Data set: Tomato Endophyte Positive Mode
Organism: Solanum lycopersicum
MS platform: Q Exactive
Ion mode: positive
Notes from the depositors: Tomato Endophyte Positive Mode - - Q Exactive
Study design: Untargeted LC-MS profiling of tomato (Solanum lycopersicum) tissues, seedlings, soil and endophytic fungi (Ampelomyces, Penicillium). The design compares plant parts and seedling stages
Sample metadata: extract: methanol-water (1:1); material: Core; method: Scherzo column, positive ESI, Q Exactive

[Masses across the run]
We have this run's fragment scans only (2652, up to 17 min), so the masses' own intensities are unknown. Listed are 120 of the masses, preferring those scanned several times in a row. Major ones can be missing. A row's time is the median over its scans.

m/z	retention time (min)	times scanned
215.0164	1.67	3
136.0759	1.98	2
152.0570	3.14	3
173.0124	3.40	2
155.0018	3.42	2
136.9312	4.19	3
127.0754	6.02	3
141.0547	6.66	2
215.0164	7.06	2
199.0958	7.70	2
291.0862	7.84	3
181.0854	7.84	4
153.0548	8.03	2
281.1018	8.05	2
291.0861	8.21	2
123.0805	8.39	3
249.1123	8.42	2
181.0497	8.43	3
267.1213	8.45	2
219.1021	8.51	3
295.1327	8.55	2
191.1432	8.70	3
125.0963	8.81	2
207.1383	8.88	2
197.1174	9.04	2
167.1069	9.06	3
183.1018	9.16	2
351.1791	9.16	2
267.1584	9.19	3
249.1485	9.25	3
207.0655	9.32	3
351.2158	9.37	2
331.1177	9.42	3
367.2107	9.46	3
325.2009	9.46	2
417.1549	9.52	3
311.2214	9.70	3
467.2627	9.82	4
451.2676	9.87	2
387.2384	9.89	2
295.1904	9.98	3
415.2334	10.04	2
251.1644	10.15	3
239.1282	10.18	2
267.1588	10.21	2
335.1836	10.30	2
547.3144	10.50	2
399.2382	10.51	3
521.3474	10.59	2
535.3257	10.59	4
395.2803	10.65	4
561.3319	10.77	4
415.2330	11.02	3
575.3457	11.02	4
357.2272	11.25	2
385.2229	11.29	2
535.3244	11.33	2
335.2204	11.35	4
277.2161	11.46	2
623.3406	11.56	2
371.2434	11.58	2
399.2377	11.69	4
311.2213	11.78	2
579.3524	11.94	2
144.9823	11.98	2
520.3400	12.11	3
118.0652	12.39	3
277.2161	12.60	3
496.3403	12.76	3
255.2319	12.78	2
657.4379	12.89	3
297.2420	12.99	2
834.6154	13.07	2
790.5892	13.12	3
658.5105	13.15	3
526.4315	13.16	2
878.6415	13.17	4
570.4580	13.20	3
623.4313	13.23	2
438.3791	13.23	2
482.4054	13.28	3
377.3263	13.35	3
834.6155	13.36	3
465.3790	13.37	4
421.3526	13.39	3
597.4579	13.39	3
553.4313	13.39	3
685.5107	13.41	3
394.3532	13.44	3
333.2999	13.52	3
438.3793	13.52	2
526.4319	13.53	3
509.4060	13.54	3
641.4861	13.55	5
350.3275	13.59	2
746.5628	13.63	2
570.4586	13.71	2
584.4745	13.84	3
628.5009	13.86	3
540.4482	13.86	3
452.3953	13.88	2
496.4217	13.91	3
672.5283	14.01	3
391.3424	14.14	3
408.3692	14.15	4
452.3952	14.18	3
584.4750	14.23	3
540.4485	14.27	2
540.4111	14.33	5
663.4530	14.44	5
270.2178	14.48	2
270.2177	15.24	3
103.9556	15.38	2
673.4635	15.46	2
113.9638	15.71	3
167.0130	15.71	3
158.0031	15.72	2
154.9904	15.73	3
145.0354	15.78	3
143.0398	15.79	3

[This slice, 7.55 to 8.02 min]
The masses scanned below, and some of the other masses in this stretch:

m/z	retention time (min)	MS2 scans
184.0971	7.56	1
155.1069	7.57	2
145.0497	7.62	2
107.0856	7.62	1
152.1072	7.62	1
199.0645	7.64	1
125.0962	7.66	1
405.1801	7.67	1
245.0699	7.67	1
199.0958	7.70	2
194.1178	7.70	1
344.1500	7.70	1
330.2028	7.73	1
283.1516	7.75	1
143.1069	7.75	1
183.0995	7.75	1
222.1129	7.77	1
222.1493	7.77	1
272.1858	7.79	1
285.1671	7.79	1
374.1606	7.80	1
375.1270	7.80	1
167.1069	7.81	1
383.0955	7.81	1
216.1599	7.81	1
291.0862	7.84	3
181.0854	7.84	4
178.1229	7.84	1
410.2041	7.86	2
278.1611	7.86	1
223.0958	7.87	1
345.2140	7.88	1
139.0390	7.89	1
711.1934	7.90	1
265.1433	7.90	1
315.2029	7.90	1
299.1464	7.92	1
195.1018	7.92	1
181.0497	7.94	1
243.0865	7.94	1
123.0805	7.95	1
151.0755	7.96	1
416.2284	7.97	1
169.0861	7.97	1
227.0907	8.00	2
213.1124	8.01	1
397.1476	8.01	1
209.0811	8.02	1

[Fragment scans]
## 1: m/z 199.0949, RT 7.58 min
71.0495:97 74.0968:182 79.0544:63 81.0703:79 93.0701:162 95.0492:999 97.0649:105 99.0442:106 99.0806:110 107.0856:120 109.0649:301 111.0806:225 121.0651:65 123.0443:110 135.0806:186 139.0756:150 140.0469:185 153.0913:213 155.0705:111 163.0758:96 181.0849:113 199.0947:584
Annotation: Tentative composition C8H16NaO4+. Another ion of the same compound would help confirm this. Confidence 0.60.
Peaks:
  199.0947 = C8H16NaO4+ precursor
  139.0756 = C8H11O2+
  121.0651 = C8H9O+
  111.0806 = C7H11O+
  109.0649 = C7H9O+
  107.0856 = C8H11+
  99.0806 = C6H11O+ (loss of C2H5NaO3)
  99.0442 = C5H7O2+
  97.0649 = C6H9O+
  95.0492 = C6H7O+
  93.0701 = C7H9+
  81.0703 = C6H9+
  79.0544 = C6H7+
  71.0495 = C4H7O+ (loss of C4H9NaO3)

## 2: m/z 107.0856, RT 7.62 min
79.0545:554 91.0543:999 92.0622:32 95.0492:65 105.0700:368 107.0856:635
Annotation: Composition C8H11+; not identified further. Confidence 1.00.
Peaks:
  107.0856 = C8H11+ precursor
  91.0543 = C7H7+ (loss of CH4)
  79.0545 = C6H7+ (loss of C2H4)
Chance of each structure for C8H12O [M+H-H2O]+:
  2,5-dimethylcyclohexa-2,4-dien-1-ol, CC1=CC=C(C)C(O)C1 0.07
  1,5-dimethylcyclohexa-2,4-dien-1-ol, CC1=CC=CC(C)(O)C1 0.06
  1,4-dimethylcyclohexa-2,4-dien-1-ol, CC1=CCC(C)(O)C=C1 0.05
  other 0.82

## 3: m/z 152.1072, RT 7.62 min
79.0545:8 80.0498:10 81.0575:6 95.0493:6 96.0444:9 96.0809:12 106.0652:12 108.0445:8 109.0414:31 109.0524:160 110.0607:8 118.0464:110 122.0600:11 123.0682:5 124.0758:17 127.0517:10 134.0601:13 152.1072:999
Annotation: Ion C9H14NO+, likely [M+H]+ of C9H13NO; structure open. Confidence 0.83.
Peaks:
  152.1072 = C9H14NO+ precursor
  124.0758 = C7H10NO+ (loss of C2H4)
  122.0600 = C7H8NO+ (loss of C2H6)
  110.0607 = C6H8NO+ (loss of C3H6)
  109.0524 = C6H7NO+•
  108.0445 = C6H6NO+ (loss of C3H8)
  106.0652 = C7H8N+ (loss of C2H6O)
  96.0809 = C6H10N+ (loss of C3H4O)
  96.0444 = C5H6NO+ (loss of C4H8)
  80.0498 = C5H6N+ (loss of C4H8O)
  79.0545 = C6H7+ (loss of C3H7NO)

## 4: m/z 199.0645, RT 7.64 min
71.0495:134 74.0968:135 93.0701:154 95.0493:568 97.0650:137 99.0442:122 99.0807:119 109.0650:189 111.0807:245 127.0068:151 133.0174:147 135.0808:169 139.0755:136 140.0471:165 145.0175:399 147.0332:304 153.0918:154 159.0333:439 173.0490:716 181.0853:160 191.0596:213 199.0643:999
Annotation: Likely calcium adduct ion: CaC8H15O3+. Confidence 0.59.

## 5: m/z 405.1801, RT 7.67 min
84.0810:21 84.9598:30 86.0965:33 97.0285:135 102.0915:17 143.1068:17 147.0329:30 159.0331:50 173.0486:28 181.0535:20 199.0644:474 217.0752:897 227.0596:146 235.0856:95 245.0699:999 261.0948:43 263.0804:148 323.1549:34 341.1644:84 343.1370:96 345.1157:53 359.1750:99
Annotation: Fragments with one fitting formula: 97.0285 C5H5O2+. Candidate ion formulas, none certain: C16H29N4O6S+ 0.37.

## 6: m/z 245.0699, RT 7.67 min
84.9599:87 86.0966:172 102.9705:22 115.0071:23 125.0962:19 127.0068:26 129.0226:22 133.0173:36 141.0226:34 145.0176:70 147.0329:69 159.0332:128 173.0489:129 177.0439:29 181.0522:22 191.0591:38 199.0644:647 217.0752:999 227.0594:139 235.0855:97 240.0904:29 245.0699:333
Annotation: Reads as metal adduct ion. Confidence 0.85.

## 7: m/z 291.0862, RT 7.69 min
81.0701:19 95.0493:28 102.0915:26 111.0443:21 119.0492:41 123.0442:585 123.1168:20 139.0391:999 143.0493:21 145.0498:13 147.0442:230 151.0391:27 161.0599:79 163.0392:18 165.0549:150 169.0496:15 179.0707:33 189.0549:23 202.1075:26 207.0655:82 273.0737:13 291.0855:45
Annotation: C15H14O6, seen as [M+H]+. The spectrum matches epicatechin, Oc1cc(O)c2c(c1)OC(c1ccc(O)c(O)c1)C(O)C2 (MSI level 2). Ambiguous: 3`,4,4`,5,7-Pentahydroxyflavan (Oc1cc(O)c2c(c1)OC(c1ccc(O)c(O)c1)CC2O) fits too. (Flavonoids).
Peaks:
  291.0855 = C15H15O6+ precursor
  207.0655 = C11H11O4+ (loss of C4H4O2)
  189.0549 = C11H9O3+ (loss of C4H6O3)
  179.0707 = C10H11O3+ (loss of C5H4O3)
  169.0496 = C8H9O4+ (loss of C7H6O2)
  165.0549 = C9H9O3+ (loss of C6H6O3)
  163.0392 = C9H7O3+ (loss of C6H8O3)
  161.0599 = C10H9O2+ (loss of C5H6O4)
  151.0391 = C8H7O3+ (loss of C7H8O3)
  147.0442 = C9H7O2+ (loss of C6H8O4)
  143.0493 = C10H7O+ (loss of C5H8O5)
  139.0391 = C7H7O3+ (loss of C8H8O3)
  123.0442 = C7H7O2+ (loss of C8H8O4)
  119.0492 = C8H7O+ (loss of C7H8O5)
  111.0443 = C6H7O2+ (loss of C9H8O4)
  95.0493 = C6H7O+ (loss of C9H8O5)

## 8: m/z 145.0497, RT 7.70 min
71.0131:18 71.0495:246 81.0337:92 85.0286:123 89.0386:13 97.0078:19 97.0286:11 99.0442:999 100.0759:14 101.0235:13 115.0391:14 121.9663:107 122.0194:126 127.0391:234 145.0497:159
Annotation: Composition C6H9O4+; not identified further. Confidence 1.00.
Peaks:
  145.0497 = C6H9O4+ precursor
  127.0391 = C6H7O3+ (loss of H2O)
  99.0442 = C5H7O2+ (loss of CH2O2)
  85.0286 = C4H5O2+ (loss of C2H4O2)
  81.0337 = C5H5O+ (loss of CH2O2 + H2O)
  71.0495 = C4H7O+ (loss of C2H2O3)

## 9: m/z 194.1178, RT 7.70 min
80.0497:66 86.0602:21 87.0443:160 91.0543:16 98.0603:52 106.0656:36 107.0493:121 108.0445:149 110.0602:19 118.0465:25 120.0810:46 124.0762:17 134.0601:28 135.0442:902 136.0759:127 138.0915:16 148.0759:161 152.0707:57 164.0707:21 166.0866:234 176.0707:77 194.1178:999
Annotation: Ion C11H16NO2+, likely [M+H]+ of C11H15NO2; structure open. Confidence 0.85.
Peaks:
  194.1178 = C11H16NO2+ precursor
  166.0866 = C9H12NO2+ (loss of C2H4)
  152.0707 = C8H10NO2+ (loss of C3H6)
  148.0759 = C9H10NO+ (loss of C2H6O)
  136.0759 = C8H10NO+ (loss of C3H6O)
  135.0442 = C8H7O2+ (loss of C3H9N)
  120.0810 = C8H10N+ (loss of C3H6O2)
  108.0445 = C6H6NO+ (loss of C5H10O)
  107.0493 = C7H7O+ (loss of C4H9NO)
  98.0603 = C5H8NO+ (loss of C6H8O)
  87.0443 = C4H7O2+ (loss of C7H9N)
  80.0497 = C5H6N+ (loss of C6H10O2)
Chance of each structure:
  isoproterenol, CC(C)NCC(O)c1ccc(O)c(O)c1 as [M+H-H2O]+ 0.05
  2-phenyl-2-(propylamino)acetic acid, CCCNC(C(=O)O)c1ccccc1 as [M+H]+ 0.05
  2-phenyl-2-(propan-2-ylamino)acetic acid, CC(C)NC(C(=O)O)c1ccccc1 as [M+H]+ 0.03
  other 0.87

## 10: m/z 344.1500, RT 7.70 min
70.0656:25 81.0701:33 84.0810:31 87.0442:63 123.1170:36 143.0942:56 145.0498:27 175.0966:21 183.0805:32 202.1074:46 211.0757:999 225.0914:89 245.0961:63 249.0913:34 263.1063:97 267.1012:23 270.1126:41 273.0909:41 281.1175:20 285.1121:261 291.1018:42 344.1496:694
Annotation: Tentative composition C19H22NO5+. Confidence 0.84.
Peaks:
  344.1496 = C19H22NO5+ precursor
  291.1018 = C19H15O3+ (loss of 2 H2O + NH3)
  285.1121 = C17H17O4+ (loss of C2H5NO)
  273.0909 = C19H13O2+
  270.1126 = C16H16NO3+ (loss of C3H6O2)
  263.1063 = C18H15O2+
  245.0961 = C18H13O+
  225.0914 = C15H13O2+ (loss of C4H9NO3)
  211.0757 = C14H11O2+ (loss of C5H11NO3)
  202.1074 = C9H16NO4+ (loss of C10H6O)
  87.0442 = C4H7O2+

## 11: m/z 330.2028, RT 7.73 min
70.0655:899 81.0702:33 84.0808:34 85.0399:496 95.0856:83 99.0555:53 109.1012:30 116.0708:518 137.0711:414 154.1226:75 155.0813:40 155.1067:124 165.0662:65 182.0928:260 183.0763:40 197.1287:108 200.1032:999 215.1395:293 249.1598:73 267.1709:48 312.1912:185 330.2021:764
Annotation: Composition C15H28N3O5+; not identified further. Confidence 0.98. Class: Carboxylic acids and derivatives.
Peaks:
  330.2021 = C15H28N3O5+ precursor
  312.1912 = C15H26N3O4+ (loss of H2O)
  267.1709 = C14H23N2O3+ (loss of CH5NO2)
  249.1598 = C14H21N2O2+
  215.1395 = C10H19N2O3+ (loss of C5H9NO2)
  200.1032 = C8H14N3O3+ (loss of C7H14O2)
  197.1287 = C10H17N2O2+ (loss of C5H11NO3)
  183.0763 = C8H11N2O3+ (loss of C7H17NO2)
  182.0928 = C8H12N3O2+ (loss of C7H16O3)
  165.0662 = C8H9N2O2+
  155.1067 = C9H15O2+ (loss of C6H13N3O3)
  154.1226 = C9H16NO+ (loss of C6H12N2O4)
  137.0711 = C7H9N2O+ (loss of C8H19NO4)
  116.0708 = C5H10NO2+
  99.0555 = C4H7N2O+
  95.0856 = C7H11+
  85.0399 = C3H5N2O+
  70.0655 = C4H8N+

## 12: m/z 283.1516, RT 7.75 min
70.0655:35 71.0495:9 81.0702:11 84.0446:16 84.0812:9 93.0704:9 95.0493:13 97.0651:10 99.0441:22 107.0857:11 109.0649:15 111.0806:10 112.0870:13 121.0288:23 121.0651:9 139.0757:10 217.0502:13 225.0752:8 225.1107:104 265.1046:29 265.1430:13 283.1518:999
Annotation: Candidate ion formulas, none certain: C11H19N6O3+ 0.82. The first would be C11H18N6O3 as [M+H]+. Assuming C11H19N6O3+: fragments: 225.1107 C8H13N6O2+, 121.0288 C7H5O2+, 112.0870 C5H10N3+, 111.0806 C7H11O+, 109.0649 C7H9O+, 99.0441 C5H7O2+, 97.0651 C6H9O+, 95.0493 C6H7O+, 93.0704 C7H9+, 84.0812 C5H10N+, 84.0446 C4H6NO+, 81.0702 C6H9+, 71.0495 C4H7O+, 70.0655 C4H8N+.

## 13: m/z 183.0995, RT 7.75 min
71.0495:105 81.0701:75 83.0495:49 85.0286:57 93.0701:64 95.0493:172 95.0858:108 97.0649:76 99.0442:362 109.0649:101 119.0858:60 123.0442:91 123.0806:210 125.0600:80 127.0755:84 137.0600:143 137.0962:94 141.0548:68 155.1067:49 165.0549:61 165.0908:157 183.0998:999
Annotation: Tentative composition C6H11N6O+. A better scan would help confirm this.

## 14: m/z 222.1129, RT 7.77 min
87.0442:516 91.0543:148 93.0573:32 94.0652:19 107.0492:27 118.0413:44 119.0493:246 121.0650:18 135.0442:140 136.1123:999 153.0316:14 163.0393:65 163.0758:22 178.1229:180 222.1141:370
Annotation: Tentative composition C12H16NO3+. Confidence 0.85.
Peaks:
  222.1141 = C12H16NO3+ precursor
  178.1229 = C11H16NO+ (loss of CO2)
  163.0393 = C9H7O3+ (loss of C3H9N)
  136.1123 = C9H14N+ (loss of C3H2O3)
  135.0442 = C8H7O2+ (loss of C4H9NO)
  119.0493 = C8H7O+ (loss of C4H9NO2)
  91.0543 = C7H7+ (loss of C5H9NO3)
  87.0442 = C4H7O2+ (loss of C8H9NO)

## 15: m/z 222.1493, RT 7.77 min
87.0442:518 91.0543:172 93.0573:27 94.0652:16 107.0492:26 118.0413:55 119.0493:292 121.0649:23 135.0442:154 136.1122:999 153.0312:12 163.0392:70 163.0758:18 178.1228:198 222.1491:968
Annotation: Composition C13H20NO2+; not identified further. Confidence 0.99.
Peaks:
  222.1491 = C13H20NO2+ precursor
  178.1228 = C11H16NO+ (loss of C2H4O)
  136.1122 = C9H14N+ (loss of C4H6O2)
  135.0442 = C8H7O2+ (loss of C5H13N)
  119.0493 = C8H7O+ (loss of C5H13NO)
  91.0543 = C7H7+ (loss of C6H13NO2)
  87.0442 = C4H7O2+ (loss of C9H13N)

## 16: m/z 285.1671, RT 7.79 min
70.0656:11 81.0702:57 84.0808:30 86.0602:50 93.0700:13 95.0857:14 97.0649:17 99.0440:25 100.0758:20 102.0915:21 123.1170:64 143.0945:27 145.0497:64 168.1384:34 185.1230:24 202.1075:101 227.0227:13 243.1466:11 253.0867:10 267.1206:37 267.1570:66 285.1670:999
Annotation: Mass differences fit H2O to 267.1570. Fragments with one fitting formula: 123.1170 C9H15+, 102.0915 C5H12NO+, 100.0758 C5H10NO+, 95.0857 C7H11+, 93.0700 C7H9+, 86.0602 C4H8NO+, 84.0808 C5H10N+, 81.0702 C6H9+, 70.0656 C4H8N+. Often a marker: 84.0808 (lysine or pipecolate immonium); isomers are possible.

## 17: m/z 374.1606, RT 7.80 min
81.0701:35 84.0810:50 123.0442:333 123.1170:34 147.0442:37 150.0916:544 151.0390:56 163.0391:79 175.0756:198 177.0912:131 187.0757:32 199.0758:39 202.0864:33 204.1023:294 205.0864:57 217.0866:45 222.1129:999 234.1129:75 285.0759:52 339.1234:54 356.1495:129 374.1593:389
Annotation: Composition C20H24NO6+; not identified further. Confidence 1.00. Class: Flavonoids.
Peaks:
  374.1593 = C20H24NO6+ precursor
  356.1495 = C20H22NO5+ (loss of H2O)
  339.1234 = C20H19O5+ (loss of H2O + NH3)
  285.0759 = C16H13O5+ (loss of C4H11NO)
  234.1129 = C13H16NO3+ (loss of C7H8O3)
  222.1129 = C12H16NO3+ (loss of C8H8O3)
  217.0866 = C13H13O3+ (loss of C7H11NO3)
  205.0864 = C12H13O3+ (loss of C8H11NO3)
  204.1023 = C12H14NO2+ (loss of C8H10O4)
  177.0912 = C11H13O2+ (loss of C9H11NO4)
  175.0756 = C11H11O2+ (loss of C9H13NO4)
  163.0391 = C9H7O3+
  151.0390 = C8H7O3+
  150.0916 = C9H12NO+
  123.0442 = C7H7O2+
  84.0810 = C5H10N+

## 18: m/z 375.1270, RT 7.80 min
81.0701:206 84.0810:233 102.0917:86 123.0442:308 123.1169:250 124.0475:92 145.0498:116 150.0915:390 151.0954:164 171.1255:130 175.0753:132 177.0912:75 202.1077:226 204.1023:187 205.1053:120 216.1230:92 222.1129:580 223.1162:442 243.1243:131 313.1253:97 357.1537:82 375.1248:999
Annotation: Fragments with one fitting formula: 150.0915 C9H12NO+, 123.1169 C9H15+, 123.0442 C7H7O2+, 102.0917 C5H12NO+, 84.0810 C5H10N+, 81.0701 C6H9+. Often a marker: 84.0810 (lysine or pipecolate immonium); isomers are possible.

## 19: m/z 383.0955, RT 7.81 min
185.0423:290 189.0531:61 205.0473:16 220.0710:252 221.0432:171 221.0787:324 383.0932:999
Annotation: Tentatively COc1cc(C(=O)O)cc(CO)c1OC1OC(CO)C(O)C(O)C1O or a related isomer (C15H20O10, [M+Na]+). Confidence 0.50.
Peaks:
  383.0932 = C15H20NaO10+ precursor
  221.0787 = C10H14NaO4+ (loss of C5H6O6)
  221.0432 = C9H10NaO5+ (loss of C6H10O5)
  220.0710 = C10H13NaO4+•
  205.0473 = C9H10NaO4+ (loss of C6H10O6)
  189.0531 = C9H10NaO3+ (loss of C6H10O7)
  185.0423 = C6H10NaO5+ (loss of C9H10O5)

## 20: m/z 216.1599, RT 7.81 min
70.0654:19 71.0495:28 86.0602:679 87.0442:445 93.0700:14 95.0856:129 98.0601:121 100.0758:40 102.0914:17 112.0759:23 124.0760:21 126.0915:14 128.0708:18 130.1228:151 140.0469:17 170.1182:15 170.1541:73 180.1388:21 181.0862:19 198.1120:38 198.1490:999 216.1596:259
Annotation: Ion C11H22NO3+, likely [M+H]+ of C11H21NO3; structure open. Confidence 0.93. Class: Carboxylic acids and derivatives.
Peaks:
  216.1596 = C11H22NO3+ precursor
  198.1490 = C11H20NO2+ (loss of H2O)
  170.1541 = C10H20NO+ (loss of CH2O2)
  130.1228 = C7H16NO+ (loss of C4H6O2)
  100.0758 = C5H10NO+ (loss of C6H12O2)
  98.0601 = C5H8NO+ (loss of C6H14O2)
  95.0856 = C7H11+ (loss of C4H11NO3)
  87.0442 = C4H7O2+ (loss of C7H15NO)
  86.0602 = C4H8NO+ (loss of C7H14O2)

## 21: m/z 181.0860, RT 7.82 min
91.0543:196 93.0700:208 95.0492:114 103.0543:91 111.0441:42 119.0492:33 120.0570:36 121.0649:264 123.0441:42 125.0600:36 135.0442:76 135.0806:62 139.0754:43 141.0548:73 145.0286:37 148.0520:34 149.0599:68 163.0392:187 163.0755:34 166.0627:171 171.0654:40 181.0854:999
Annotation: Composition C10H13O3+; not identified further. Confidence 1.00.
Peaks:
  181.0854 = C10H13O3+ precursor
  166.0627 = C9H10O3+•
  163.0755 = C10H11O2+ (loss of H2O)
  149.0599 = C9H9O2+ (loss of CH4O)
  148.0520 = C9H8O2+•
  141.0548 = C7H9O3+ (loss of C3H4)
  139.0754 = C8H11O2+ (loss of C2H2O)
  135.0806 = C9H11O+ (loss of CH2O2)
  135.0442 = C8H7O2+ (loss of C2H6O)
  125.0600 = C7H9O2+ (loss of C3H4O)
  123.0441 = C7H7O2+ (loss of C3H6O)
  121.0649 = C8H9O+ (loss of C2H4O2)
  120.0570 = C8H8O+•
  119.0492 = C8H7O+ (loss of C2H6O2)
  111.0441 = C6H7O2+ (loss of C4H6O)
  103.0543 = C8H7+ (loss of C2H6O3)
  95.0492 = C6H7O+ (loss of C4H6O2)
  93.0700 = C7H9+ (loss of C3H4O3)
  91.0543 = C7H7+ (loss of C3H6O3)

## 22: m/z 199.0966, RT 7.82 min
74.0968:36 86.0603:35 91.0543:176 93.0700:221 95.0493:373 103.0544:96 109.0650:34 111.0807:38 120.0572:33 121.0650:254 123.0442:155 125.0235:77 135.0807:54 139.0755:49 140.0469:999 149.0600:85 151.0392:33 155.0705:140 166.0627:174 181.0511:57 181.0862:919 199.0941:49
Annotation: Ion C10H15O4+, likely [M+H]+ of C10H14O4; structure open. Confidence 0.89.
Peaks:
  181.0862 = C10H13O3+ (loss of H2O)
  166.0627 = C9H10O3+•
  155.0705 = C8H11O3+ (loss of C2H4O)
  149.0600 = C9H9O2+
  140.0469 = C7H8O3+•
  139.0755 = C8H11O2+ (loss of C2H4O2)
  135.0807 = C9H11O+ (loss of CH2O2 + H2O)
  125.0235 = C6H5O3+ (loss of C4H10O)
  123.0442 = C7H7O2+ (loss of C3H8O2)
  121.0650 = C8H9O+ (loss of C2H6O3)
  103.0544 = C8H7+
  95.0493 = C6H7O+ (loss of C4H8O3)
  93.0700 = C7H9+ (loss of C3H6O4)
  91.0543 = C7H7+ (loss of C3H8O4)

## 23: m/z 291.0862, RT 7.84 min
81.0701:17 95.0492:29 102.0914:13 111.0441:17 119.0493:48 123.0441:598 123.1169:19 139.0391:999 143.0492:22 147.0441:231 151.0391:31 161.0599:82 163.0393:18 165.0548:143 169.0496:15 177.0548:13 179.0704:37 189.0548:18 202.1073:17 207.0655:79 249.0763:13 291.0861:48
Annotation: Level 2: epicatechin | C15H14O6 | [M+H]+ | c12c(O)cc(O)cc1OC(c1ccc(O)c(O)c1)C(O)C2 Could also be 3`,4,4`,5,7-Pentahydroxyflavan (Oc1cc(O)c2c(c1)OC(c1ccc(O)c(O)c1)CC2O). Compound class: Phenylpropanoids and polyketides / Flavonoids.
Peaks:
  291.0861 = C15H15O6+ precursor
  249.0763 = C13H13O5+ (loss of C2H2O)
  207.0655 = C11H11O4+ (loss of C4H4O2)
  189.0548 = C11H9O3+ (loss of C4H6O3)
  179.0704 = C10H11O3+ (loss of C5H4O3)
  177.0548 = C10H9O3+ (loss of C5H6O3)
  169.0496 = C8H9O4+ (loss of C7H6O2)
  165.0548 = C9H9O3+ (loss of C6H6O3)
  163.0393 = C9H7O3+ (loss of C6H8O3)
  161.0599 = C10H9O2+ (loss of C5H6O4)
  151.0391 = C8H7O3+ (loss of C7H8O3)
  147.0441 = C9H7O2+ (loss of C6H8O4)
  143.0492 = C10H7O+ (loss of C5H8O5)
  139.0391 = C7H7O3+ (loss of C8H8O3)
  123.0441 = C7H7O2+ (loss of C8H8O4)
  119.0493 = C8H7O+ (loss of C7H8O5)
  111.0441 = C6H7O2+ (loss of C9H8O4)
  95.0492 = C6H7O+ (loss of C9H8O5)

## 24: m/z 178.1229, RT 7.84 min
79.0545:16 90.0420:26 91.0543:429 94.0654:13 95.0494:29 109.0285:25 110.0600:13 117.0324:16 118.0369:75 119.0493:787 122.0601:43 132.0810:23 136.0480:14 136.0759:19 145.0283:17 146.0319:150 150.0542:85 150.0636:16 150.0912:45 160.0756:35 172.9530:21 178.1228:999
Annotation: Composition C11H16NO+; not identified further. Confidence 1.00.
Peaks:
  178.1228 = C11H16NO+ precursor
  150.0912 = C9H12NO+ (loss of C2H4)
  122.0601 = C7H8NO+ (loss of C4H8)
  119.0493 = C8H7O+ (loss of C3H9N)
  91.0543 = C7H7+ (loss of C4H9NO)

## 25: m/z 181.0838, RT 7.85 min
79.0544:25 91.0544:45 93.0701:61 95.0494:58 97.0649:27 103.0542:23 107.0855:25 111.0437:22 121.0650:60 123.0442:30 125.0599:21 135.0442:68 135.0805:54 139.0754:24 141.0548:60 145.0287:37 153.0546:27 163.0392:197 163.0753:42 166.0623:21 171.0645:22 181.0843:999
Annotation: Tentative composition C8H14NaO3+. The call may need more than this one scan.

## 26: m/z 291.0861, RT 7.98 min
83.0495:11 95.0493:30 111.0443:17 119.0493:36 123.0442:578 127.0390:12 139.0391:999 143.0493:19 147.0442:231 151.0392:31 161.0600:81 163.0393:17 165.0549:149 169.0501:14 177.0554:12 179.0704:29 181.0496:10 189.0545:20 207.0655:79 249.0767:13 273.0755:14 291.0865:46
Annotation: Neutral formula C15H14O6 ([M+H]+); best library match epicatechin, SMILES Oc1cc(O)c2c(c1)OC(c1ccc(O)c(O)c1)C(O)C2. Could also be 3`,4,4`,5,7-Pentahydroxyflavan (Oc1cc(O)c2c(c1)OC(c1ccc(O)c(O)c1)CC2O). Belongs to Flavonoids.
Peaks:
  291.0865 = C15H15O6+ precursor
  273.0755 = C15H13O5+ (loss of H2O)
  249.0767 = C13H13O5+ (loss of C2H2O)
  207.0655 = C11H11O4+ (loss of C4H4O2)
  189.0545 = C11H9O3+ (loss of C4H6O3)
  181.0496 = C9H9O4+ (loss of C6H6O2)
  179.0704 = C10H11O3+ (loss of C5H4O3)
  177.0554 = C10H9O3+ (loss of C5H6O3)
  169.0501 = C8H9O4+ (loss of C7H6O2)
  165.0549 = C9H9O3+ (loss of C6H6O3)
  163.0393 = C9H7O3+ (loss of C6H8O3)
  161.0600 = C10H9O2+ (loss of C5H6O4)
  151.0392 = C8H7O3+ (loss of C7H8O3)
  147.0442 = C9H7O2+ (loss of C6H8O4)
  143.0493 = C10H7O+ (loss of C5H8O5)
  139.0391 = C7H7O3+ (loss of C8H8O3)
  127.0390 = C6H7O3+ (loss of C9H8O3)
  123.0442 = C7H7O2+ (loss of C8H8O4)
  119.0493 = C8H7O+ (loss of C7H8O5)
  111.0443 = C6H7O2+ (loss of C9H8O4)
  95.0493 = C6H7O+ (loss of C9H8O5)

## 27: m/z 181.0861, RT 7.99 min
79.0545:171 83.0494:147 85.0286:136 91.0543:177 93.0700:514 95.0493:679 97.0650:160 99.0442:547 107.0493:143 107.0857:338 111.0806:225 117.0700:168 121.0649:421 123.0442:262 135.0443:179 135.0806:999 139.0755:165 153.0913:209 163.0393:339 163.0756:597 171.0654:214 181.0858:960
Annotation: Composition C10H13O3+; not identified further. Confidence 1.00.
Peaks:
  181.0858 = C10H13O3+ precursor
  163.0756 = C10H11O2+ (loss of H2O)
  153.0913 = C9H13O2+ (loss of CO)
  139.0755 = C8H11O2+ (loss of C2H2O)
  135.0806 = C9H11O+ (loss of CH2O2)
  135.0443 = C8H7O2+ (loss of C2H6O)
  123.0442 = C7H7O2+ (loss of C3H6O)
  121.0649 = C8H9O+ (loss of C2H4O2)
  117.0700 = C9H9+ (loss of CH2O2 + H2O)
  111.0806 = C7H11O+ (loss of C3H2O2)
  107.0857 = C8H11+ (loss of C2H2O3)
  107.0493 = C7H7O+ (loss of C3H6O2)
  99.0442 = C5H7O2+ (loss of C5H6O)
  97.0650 = C6H9O+ (loss of C4H4O2)
  95.0493 = C6H7O+ (loss of C4H6O2)
  93.0700 = C7H9+ (loss of C3H4O3)
  91.0543 = C7H7+ (loss of C3H6O3)
  85.0286 = C4H5O2+ (loss of C6H8O)
  83.0494 = C5H7O+ (loss of C5H6O2)
  79.0545 = C6H7+ (loss of C4H6O3)

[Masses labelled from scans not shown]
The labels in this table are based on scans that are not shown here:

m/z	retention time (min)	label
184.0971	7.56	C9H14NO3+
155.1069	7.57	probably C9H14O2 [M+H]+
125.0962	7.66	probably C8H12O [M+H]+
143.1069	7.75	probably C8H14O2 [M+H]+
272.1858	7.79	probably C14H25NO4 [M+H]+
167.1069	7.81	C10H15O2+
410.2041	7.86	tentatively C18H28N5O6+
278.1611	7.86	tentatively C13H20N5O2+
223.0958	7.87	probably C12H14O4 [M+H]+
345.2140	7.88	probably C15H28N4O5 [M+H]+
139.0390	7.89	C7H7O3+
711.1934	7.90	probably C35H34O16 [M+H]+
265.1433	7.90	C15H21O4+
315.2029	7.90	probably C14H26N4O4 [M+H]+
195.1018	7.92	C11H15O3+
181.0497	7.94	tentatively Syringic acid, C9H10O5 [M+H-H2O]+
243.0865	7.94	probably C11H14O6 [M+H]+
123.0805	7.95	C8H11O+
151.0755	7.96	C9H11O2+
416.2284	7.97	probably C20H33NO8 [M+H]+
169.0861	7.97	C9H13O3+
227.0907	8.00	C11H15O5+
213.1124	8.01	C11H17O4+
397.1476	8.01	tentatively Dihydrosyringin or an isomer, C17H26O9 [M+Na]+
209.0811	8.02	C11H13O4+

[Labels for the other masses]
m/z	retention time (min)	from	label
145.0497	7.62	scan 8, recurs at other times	C6H9O4+ (perhaps background, or a peak's tail)
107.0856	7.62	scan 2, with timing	probably [M+H-H2O]+ of the molecule that gives 125.0962 (C8H12O)
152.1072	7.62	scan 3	probably C9H13NO [M+H]+
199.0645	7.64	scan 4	probably a calcium adduct ion
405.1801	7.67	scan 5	not assigned
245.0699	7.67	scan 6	probably a metal adduct ion
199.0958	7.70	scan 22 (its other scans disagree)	probably C10H14O4 [M+H]+
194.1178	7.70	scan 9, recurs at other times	probably C11H15NO2 [M+H]+ (perhaps background, or a peak's tail)
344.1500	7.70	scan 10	tentatively C19H22NO5+
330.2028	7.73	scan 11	C15H28N3O5+
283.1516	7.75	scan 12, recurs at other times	not assigned (perhaps background, or a peak's tail)
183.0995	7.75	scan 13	tentatively C6H11N6O+
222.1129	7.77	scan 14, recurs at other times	tentatively C12H16NO3+ (perhaps background, or a peak's tail)
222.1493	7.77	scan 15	C13H20NO2+
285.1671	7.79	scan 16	not assigned
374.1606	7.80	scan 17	C20H24NO6+
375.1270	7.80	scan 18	not assigned
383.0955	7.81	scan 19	tentatively COc1cc(C(=O)O)cc(CO)c1OC1OC(CO)C(O)C(O)C1O or an isomer, C15H20O10 [M+Na]+
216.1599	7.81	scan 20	probably C11H21NO3 [M+H]+
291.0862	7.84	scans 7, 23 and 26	putatively epicatechin or an isomer, C15H14O6 [M+H]+
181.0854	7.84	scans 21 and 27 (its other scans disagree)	C10H13O3+
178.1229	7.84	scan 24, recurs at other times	C11H16NO+ (perhaps background, or a peak's tail)
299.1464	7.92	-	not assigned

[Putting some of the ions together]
- At 7.66 min, 2 masses probably come from one molecule, C8H12O: 125.0962 [M+H]+ and 107.0856 [M+H-H2O]+.